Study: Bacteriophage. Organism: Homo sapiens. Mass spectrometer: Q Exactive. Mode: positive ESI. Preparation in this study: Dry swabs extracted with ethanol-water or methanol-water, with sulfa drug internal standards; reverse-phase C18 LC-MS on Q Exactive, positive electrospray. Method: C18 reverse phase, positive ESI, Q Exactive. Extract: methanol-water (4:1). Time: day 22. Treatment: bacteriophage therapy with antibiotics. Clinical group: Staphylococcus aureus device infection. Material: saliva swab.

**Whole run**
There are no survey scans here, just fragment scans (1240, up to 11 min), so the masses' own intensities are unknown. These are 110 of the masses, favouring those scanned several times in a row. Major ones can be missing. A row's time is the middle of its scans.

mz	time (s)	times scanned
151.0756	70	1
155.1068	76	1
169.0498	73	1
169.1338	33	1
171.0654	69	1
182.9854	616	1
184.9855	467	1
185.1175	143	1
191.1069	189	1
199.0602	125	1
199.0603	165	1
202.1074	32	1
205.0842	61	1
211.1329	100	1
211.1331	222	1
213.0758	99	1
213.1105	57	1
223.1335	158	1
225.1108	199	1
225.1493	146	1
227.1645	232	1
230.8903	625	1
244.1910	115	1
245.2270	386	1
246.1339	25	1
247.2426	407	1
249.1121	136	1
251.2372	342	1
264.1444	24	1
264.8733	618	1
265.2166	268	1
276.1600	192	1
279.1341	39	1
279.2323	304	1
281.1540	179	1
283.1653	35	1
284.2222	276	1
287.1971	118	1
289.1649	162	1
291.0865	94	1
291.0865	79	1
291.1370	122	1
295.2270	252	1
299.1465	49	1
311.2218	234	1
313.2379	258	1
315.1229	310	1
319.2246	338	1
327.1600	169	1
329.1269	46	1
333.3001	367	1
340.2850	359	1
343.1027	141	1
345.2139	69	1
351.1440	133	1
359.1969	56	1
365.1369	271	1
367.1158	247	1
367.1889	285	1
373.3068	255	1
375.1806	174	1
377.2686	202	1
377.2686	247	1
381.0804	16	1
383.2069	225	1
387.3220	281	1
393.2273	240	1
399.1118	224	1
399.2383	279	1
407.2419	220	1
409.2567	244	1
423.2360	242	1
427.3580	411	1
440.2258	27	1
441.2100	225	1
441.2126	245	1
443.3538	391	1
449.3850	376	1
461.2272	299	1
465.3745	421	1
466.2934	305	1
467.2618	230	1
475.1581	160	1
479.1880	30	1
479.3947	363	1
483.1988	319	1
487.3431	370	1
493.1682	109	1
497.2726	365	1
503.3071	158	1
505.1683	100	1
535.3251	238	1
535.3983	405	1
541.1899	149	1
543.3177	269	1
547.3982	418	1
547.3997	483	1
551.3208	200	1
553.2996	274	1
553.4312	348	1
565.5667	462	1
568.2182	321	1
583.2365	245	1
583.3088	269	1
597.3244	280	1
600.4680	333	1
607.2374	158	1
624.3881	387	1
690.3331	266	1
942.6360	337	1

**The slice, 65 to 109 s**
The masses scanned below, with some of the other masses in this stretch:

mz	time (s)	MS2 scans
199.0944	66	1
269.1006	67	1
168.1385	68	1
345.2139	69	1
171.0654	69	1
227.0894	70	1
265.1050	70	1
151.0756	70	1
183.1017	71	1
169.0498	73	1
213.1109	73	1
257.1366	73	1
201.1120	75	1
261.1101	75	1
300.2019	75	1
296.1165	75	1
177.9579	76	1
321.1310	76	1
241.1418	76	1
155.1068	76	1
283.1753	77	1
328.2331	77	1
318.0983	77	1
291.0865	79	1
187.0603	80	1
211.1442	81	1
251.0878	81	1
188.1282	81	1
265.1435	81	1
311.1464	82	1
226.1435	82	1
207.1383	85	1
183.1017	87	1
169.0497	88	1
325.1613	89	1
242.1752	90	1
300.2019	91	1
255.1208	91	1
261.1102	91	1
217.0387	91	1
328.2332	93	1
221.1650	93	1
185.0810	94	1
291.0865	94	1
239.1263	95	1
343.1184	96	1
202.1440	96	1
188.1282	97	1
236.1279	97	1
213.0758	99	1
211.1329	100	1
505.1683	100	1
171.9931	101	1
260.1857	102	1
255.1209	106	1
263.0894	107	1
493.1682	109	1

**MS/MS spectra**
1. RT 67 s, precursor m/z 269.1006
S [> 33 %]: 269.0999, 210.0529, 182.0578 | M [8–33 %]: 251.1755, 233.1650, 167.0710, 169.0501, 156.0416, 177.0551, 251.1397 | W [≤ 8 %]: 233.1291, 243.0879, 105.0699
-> Low-mass fragments fit 105.0699 C8H9+.

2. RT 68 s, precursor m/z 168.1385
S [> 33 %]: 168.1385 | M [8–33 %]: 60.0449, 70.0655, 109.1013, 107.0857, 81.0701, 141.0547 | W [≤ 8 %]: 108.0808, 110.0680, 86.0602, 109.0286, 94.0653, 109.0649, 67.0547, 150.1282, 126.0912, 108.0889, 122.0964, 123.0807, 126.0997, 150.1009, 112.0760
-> The ion is C10H18NO+.
Peak formulas, by exact mass:
- 60.0449: C2H6NO+
- 67.0547: C5H7+
- 70.0655: C4H8N+
- 81.0701: C6H9+
- 86.0602: C4H8NO+
- 94.0653: C6H8N+
- 107.0857: C8H11+
- 108.0808: C7H10N+
- 109.0649: C7H9O+
- 109.1013: C8H13+
- 112.0760: C6H10NO+
- 122.0964: C8H12N+
- 123.0807: C8H11O+
- 126.0912: C7H12NO+
- 150.1282: C10H16N+
- 168.1385: C10H18NO+ (precursor)

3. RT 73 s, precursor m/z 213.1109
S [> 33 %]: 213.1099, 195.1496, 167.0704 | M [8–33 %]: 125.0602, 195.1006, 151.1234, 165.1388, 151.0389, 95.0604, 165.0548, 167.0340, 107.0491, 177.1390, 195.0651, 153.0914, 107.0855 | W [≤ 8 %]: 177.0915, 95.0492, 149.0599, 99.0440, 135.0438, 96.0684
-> Tentative composition C9H18NaO4+. The call may need more than this one scan.

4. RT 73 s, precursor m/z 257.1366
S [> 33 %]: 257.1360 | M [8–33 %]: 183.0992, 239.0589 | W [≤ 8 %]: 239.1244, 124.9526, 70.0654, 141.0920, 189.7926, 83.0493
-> Low-mass fragments fit 83.0493 C5H7O+, 70.0654 C4H8N+.

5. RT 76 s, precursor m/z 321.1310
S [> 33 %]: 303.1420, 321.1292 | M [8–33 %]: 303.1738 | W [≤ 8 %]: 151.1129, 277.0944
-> The ion is C12H26KO7+. Another ion of the same compound would help confirm this. Much of the strong signal is not assigned to this ion.

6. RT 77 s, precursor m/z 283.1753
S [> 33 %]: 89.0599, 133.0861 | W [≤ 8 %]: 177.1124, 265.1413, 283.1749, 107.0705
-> [M+H]+ of Hexaethylene glycol (C12H26O7); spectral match. OCCOCCOCCOCCOCCOCCO.
Peak formulas, by exact mass:
- 89.0599: C4H9O2+ (*CCOCCO)
- 133.0861: C6H13O3+ (*CCOCCOCCO)
- 177.1124: C8H17O4+ (*CCOCCOCCOCCO)
- 283.1749: C12H27O7+ (precursor)

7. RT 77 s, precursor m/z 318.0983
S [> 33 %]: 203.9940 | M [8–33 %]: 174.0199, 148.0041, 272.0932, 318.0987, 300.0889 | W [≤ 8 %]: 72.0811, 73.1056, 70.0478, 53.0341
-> Ion C11H21NNaO6S+, likely [M+Na]+ of C11H21NO6S; structure open. Class: Fatty Acyls.
Peak formulas, by exact mass:
- 72.0811: C4H10N+
- 203.9940: C4H7NNaO5S+
- 272.0932: C10H19NNaO4S+
- 300.0889: C11H19NNaO5S+
- 318.0987: C11H21NNaO6S+ (precursor)

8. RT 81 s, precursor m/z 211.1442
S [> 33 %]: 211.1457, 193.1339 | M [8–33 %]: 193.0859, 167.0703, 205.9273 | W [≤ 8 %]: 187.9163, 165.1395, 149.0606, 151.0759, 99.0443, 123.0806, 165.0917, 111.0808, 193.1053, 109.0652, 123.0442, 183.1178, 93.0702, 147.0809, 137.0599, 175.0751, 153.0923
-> The ion is C11H19N2O2+.
Peak formulas, by exact mass:
- 99.0443: C5H7O2+
- 111.0808: C7H11O+
- 123.0806: C8H11O+
- 151.0759: C9H11O2+
- 165.0917: C10H13O2+
- 165.1395: C10H17N2+
- 193.1339: C11H17N2O+
- 211.1457: C11H19N2O2+ (precursor)

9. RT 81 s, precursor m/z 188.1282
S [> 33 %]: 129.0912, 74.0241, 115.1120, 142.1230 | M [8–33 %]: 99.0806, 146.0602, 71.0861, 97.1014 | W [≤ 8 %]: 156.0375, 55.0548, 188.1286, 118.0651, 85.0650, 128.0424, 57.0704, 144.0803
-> Tentatively 2-amino-4-oxononanoic acid, CCCCCC(=O)CC(N)C(=O)O (C9H17NO3, [M+H]+). Class: Carboxylic acids and derivatives.
Peak formulas, by exact mass:
- 55.0548: C4H7+
- 71.0861: C5H11+
- 74.0241: C2H4NO2+
- 97.1014: C7H13+
- 99.0806: C6H11O+
- 115.1120: C7H15O+
- 129.0912: C7H13O2+
- 142.1230: C8H16NO+
- 188.1286: C9H18NO3+ (precursor)
Chance of each structure for C9H17NO3 [M+H]+:
- 2-amino-4-oxononanoic acid, CCCCCC(=O)CC(N)C(=O)O (68%)
- not listed (32%)

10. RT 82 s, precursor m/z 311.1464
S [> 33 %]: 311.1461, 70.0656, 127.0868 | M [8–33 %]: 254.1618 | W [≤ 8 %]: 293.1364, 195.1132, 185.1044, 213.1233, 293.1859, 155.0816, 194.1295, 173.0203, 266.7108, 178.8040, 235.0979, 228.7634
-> Formula candidates: C12H19N6O4+ 0.87. Top candidate: [M+H]+ of C12H18N6O4. Under C12H19N6O4+: peaks explained: 293.1364 C12H17N6O3+, 213.1233 C10H17N2O3+, 195.1132 C10H15N2O2+, 194.1295 C10H16N3O+, 185.1044 C7H13N4O2+, 155.0816 C7H11N2O2+, 127.0868 C6H11N2O+, 70.0656 C4H8N+. Neutral losses: H2O to 293.1364.

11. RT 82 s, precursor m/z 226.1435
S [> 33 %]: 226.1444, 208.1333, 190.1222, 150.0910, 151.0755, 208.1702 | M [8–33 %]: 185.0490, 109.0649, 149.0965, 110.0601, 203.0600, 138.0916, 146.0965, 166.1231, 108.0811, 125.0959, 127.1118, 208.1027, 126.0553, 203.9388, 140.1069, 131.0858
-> Tentative composition C12H20NO3+.
Peak formulas, by exact mass:
- 108.0811: C7H10N+
- 109.0649: C7H9O+
- 110.0601: C6H8NO+
- 125.0959: C8H13O+
- 126.0553: C6H8NO2+
- 127.1118: C8H15O+
- 131.0858: C10H11+
- 138.0916: C8H12NO+
- 140.1069: C8H14NO+
- 146.0965: C10H12N+
- 149.0965: C10H13O+
- 150.0910: C9H12NO+
- 151.0755: C9H11O2+
- 166.1231: C10H16NO+
- 190.1222: C12H16NO+
- 208.1333: C12H18NO2+
- 226.1444: C12H20NO3+ (precursor)

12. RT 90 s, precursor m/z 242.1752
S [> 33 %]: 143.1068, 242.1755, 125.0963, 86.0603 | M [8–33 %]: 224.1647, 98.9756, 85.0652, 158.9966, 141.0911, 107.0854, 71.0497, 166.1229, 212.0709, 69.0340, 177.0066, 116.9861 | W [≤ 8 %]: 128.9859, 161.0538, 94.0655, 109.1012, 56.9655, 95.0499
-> Tentative composition C13H24NO3+.
Peak formulas, by exact mass:
- 69.0340: C4H5O+
- 71.0497: C4H7O+
- 85.0652: C5H9O+
- 86.0603: C4H8NO+
- 94.0655: C6H8N+
- 95.0499: C6H7O+
- 107.0854: C8H11+
- 109.1012: C8H13+
- 125.0963: C8H13O+
- 141.0911: C8H13O2+
- 143.1068: C8H15O2+
- 166.1229: C10H16NO+
- 224.1647: C13H22NO2+
- 242.1755: C13H24NO3+ (precursor)

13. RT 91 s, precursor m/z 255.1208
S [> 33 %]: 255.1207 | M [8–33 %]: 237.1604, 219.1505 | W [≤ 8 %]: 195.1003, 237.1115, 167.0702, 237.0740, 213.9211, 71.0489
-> Neutral losses: H2O to 237.1115, C2H4O2 to 195.1003. Low-mass fragments fit 71.0489 C4H7O+.

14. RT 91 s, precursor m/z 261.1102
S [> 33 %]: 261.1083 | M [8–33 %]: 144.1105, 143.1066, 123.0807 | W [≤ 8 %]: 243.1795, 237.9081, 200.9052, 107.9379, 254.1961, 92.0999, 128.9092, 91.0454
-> Low-mass fragments fit 143.1066 C8H15O2+, 123.0807 C8H11O+.

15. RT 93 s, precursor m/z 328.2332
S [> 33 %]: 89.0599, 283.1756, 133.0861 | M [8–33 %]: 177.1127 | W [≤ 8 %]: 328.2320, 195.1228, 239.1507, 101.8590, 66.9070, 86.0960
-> Tentatively CCOCCOCCOCCOCCOCCOCCO (C14H30O7, [M+NH4]+). Class: Organooxygen compounds.
Peak formulas, by exact mass:
- 89.0599: C4H9O2+
- 133.0861: C6H13O3+
- 177.1127: C8H17O4+
- 195.1228: C8H19O5+
- 283.1756: C12H27O7+
- 328.2320: C14H34NO7+ (precursor)
Chance of each structure for C14H30O7 [M+NH4]+:
- CCOCCOCCOCCOCCOCCOCCO (63%)
- not listed (37%)

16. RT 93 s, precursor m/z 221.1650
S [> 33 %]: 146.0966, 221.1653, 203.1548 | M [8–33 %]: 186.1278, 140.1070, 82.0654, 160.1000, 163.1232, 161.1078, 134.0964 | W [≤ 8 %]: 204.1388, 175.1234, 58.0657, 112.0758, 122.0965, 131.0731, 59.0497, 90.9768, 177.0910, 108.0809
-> The ion is C13H21N2O+.
Peak formulas, by exact mass:
- 58.0657: C3H8N+
- 59.0497: C3H7O+
- 82.0654: C5H8N+
- 112.0758: C6H10NO+
- 122.0965: C8H12N+
- 134.0964: C9H12N+
- 140.1070: C8H14NO+
- 146.0966: C10H12N+
- 160.1000: C10H12N2+•
- 161.1078: C10H13N2+
- 163.1232: C10H15N2+
- 175.1234: C11H15N2+
- 186.1278: C13H16N+
- 203.1548: C13H19N2+
- 204.1388: C13H18NO+
- 221.1653: C13H21N2O+ (precursor)

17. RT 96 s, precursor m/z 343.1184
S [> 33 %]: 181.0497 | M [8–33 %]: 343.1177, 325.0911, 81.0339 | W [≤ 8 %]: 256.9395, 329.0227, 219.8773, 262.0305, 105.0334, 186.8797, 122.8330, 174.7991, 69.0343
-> Formula candidates: C19H19O6+ 0.66. Top candidate: [M+H]+ of C19H18O6. Under C19H19O6+: fragment formulas: 181.0497 C9H9O4+, 105.0334 C7H5O+, 81.0339 C5H5O+, 69.0343 C4H5O+.

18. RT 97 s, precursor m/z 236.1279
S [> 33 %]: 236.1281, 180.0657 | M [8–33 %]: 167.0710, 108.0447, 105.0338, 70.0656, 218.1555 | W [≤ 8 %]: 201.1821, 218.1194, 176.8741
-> The ion is C13H18NO3+.
Peak formulas, by exact mass:
- 70.0656: C4H8N+
- 105.0338: C7H5O+
- 108.0447: C6H6NO+
- 167.0710: C9H11O3+
- 180.0657: C9H10NO3+
- 236.1281: C13H18NO3+ (precursor)

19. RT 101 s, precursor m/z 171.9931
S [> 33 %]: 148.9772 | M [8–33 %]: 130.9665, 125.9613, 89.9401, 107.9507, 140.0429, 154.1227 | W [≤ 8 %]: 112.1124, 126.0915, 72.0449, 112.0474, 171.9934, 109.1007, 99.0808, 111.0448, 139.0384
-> Likely inorganic or metal-containing ion.

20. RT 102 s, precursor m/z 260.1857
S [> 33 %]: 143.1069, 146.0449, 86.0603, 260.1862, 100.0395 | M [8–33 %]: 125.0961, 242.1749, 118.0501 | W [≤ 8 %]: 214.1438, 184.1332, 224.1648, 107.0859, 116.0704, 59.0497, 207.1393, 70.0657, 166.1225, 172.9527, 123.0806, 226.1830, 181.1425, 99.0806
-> The ion is C13H26NO4+.
Peak formulas, by exact mass:
- 59.0497: C3H7O+
- 86.0603: C4H8NO+
- 100.0395: C4H6NO2+
- 107.0859: C8H11+
- 116.0704: C5H10NO2+
- 118.0501: C4H8NO3+
- 125.0961: C8H13O+
- 143.1069: C8H15O2+
- 146.0449: C5H8NO4+
- 184.1332: C10H18NO2+
- 207.1393: C13H19O2+
- 214.1438: C11H20NO3+
- 224.1648: C13H22NO2+
- 242.1749: C13H24NO3+
- 260.1862: C13H26NO4+ (precursor)

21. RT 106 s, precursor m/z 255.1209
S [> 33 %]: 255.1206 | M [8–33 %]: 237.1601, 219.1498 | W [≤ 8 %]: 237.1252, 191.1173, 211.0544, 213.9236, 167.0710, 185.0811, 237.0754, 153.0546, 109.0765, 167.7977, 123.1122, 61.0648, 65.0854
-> Low-mass fragments fit 153.0546 C8H9O3+, 109.0765 C6H9N2+, 61.0648 C3H9O+.

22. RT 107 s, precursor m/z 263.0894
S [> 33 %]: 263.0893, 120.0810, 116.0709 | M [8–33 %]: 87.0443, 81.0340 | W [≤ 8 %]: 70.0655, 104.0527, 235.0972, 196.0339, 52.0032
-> Formula candidates: C10H19N2O2S2+ 0.24. Low-mass fragments fit 120.0810 C8H10N+, 116.0709 C5H10NO2+, 87.0443 C4H7O2+, 81.0340 C5H5O+, 70.0655 C4H8N+.

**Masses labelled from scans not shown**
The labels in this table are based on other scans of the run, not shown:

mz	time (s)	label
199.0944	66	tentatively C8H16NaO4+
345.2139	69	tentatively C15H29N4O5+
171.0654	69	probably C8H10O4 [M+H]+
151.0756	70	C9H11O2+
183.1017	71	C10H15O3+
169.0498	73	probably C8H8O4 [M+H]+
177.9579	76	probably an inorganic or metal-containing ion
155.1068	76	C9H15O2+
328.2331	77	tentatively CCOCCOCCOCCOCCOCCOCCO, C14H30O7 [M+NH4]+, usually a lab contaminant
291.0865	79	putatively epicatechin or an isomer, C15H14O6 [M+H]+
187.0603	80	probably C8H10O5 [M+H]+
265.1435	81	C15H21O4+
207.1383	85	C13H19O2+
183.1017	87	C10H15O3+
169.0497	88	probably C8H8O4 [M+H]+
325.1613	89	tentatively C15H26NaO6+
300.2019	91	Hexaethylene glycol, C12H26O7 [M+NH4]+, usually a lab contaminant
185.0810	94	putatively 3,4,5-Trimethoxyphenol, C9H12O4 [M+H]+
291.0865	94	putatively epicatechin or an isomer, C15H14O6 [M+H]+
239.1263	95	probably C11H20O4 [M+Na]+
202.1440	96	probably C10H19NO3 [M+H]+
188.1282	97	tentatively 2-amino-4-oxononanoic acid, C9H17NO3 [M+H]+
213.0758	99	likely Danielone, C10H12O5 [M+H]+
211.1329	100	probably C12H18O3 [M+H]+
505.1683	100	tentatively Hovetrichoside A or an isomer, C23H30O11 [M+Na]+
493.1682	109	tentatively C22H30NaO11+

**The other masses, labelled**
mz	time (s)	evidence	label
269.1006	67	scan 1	unknown
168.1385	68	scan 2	C10H18NO+
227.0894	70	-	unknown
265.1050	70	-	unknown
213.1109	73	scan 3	tentatively C9H18NaO4+
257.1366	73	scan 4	unknown
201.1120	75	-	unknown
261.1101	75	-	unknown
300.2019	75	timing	probably [M+NH4]+ of the molecule that gives 283.1753 (putatively Hexaethylene glycol), usually a lab contaminant
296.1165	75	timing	probably [M+H]+ of the molecule that gives 318.0983 (C11H21NO6S)
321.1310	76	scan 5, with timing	probably [M+K]+ of the molecule that gives 283.1753 (putatively Hexaethylene glycol), usually a lab contaminant
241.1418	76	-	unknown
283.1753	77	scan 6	putatively Hexaethylene glycol, C12H26O7 [M+H]+, usually a lab contaminant
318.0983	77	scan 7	probably C11H21NO6S [M+Na]+
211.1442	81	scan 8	C11H19N2O2+
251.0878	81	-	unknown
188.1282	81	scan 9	tentatively 2-amino-4-oxononanoic acid, C9H17NO3 [M+H]+
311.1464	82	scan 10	unknown
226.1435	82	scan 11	tentatively C12H20NO3+
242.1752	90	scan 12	tentatively C13H24NO3+
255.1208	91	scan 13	unknown
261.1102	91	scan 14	unknown
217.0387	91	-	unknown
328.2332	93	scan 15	tentatively CCOCCOCCOCCOCCOCCOCCO, C14H30O7 [M+NH4]+, usually a lab contaminant
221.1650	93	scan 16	C13H21N2O+
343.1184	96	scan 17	unknown
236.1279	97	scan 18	C13H18NO3+
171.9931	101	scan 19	probably an inorganic or metal-containing ion
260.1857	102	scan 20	C13H26NO4+
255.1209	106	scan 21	unknown
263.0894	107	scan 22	unknown

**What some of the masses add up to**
- At 77 s, 3 masses probably come from one molecule, putatively Hexaethylene glycol (C12H26O7), usually a lab contaminant: 283.1753 [M+H]+, 300.2019 [M+NH4]+ and 321.1310 [M+K]+.
- At 77 s, 2 masses probably come from one molecule, C11H21NO6S: 318.0983 [M+Na]+ and 296.1165 [M+H]+.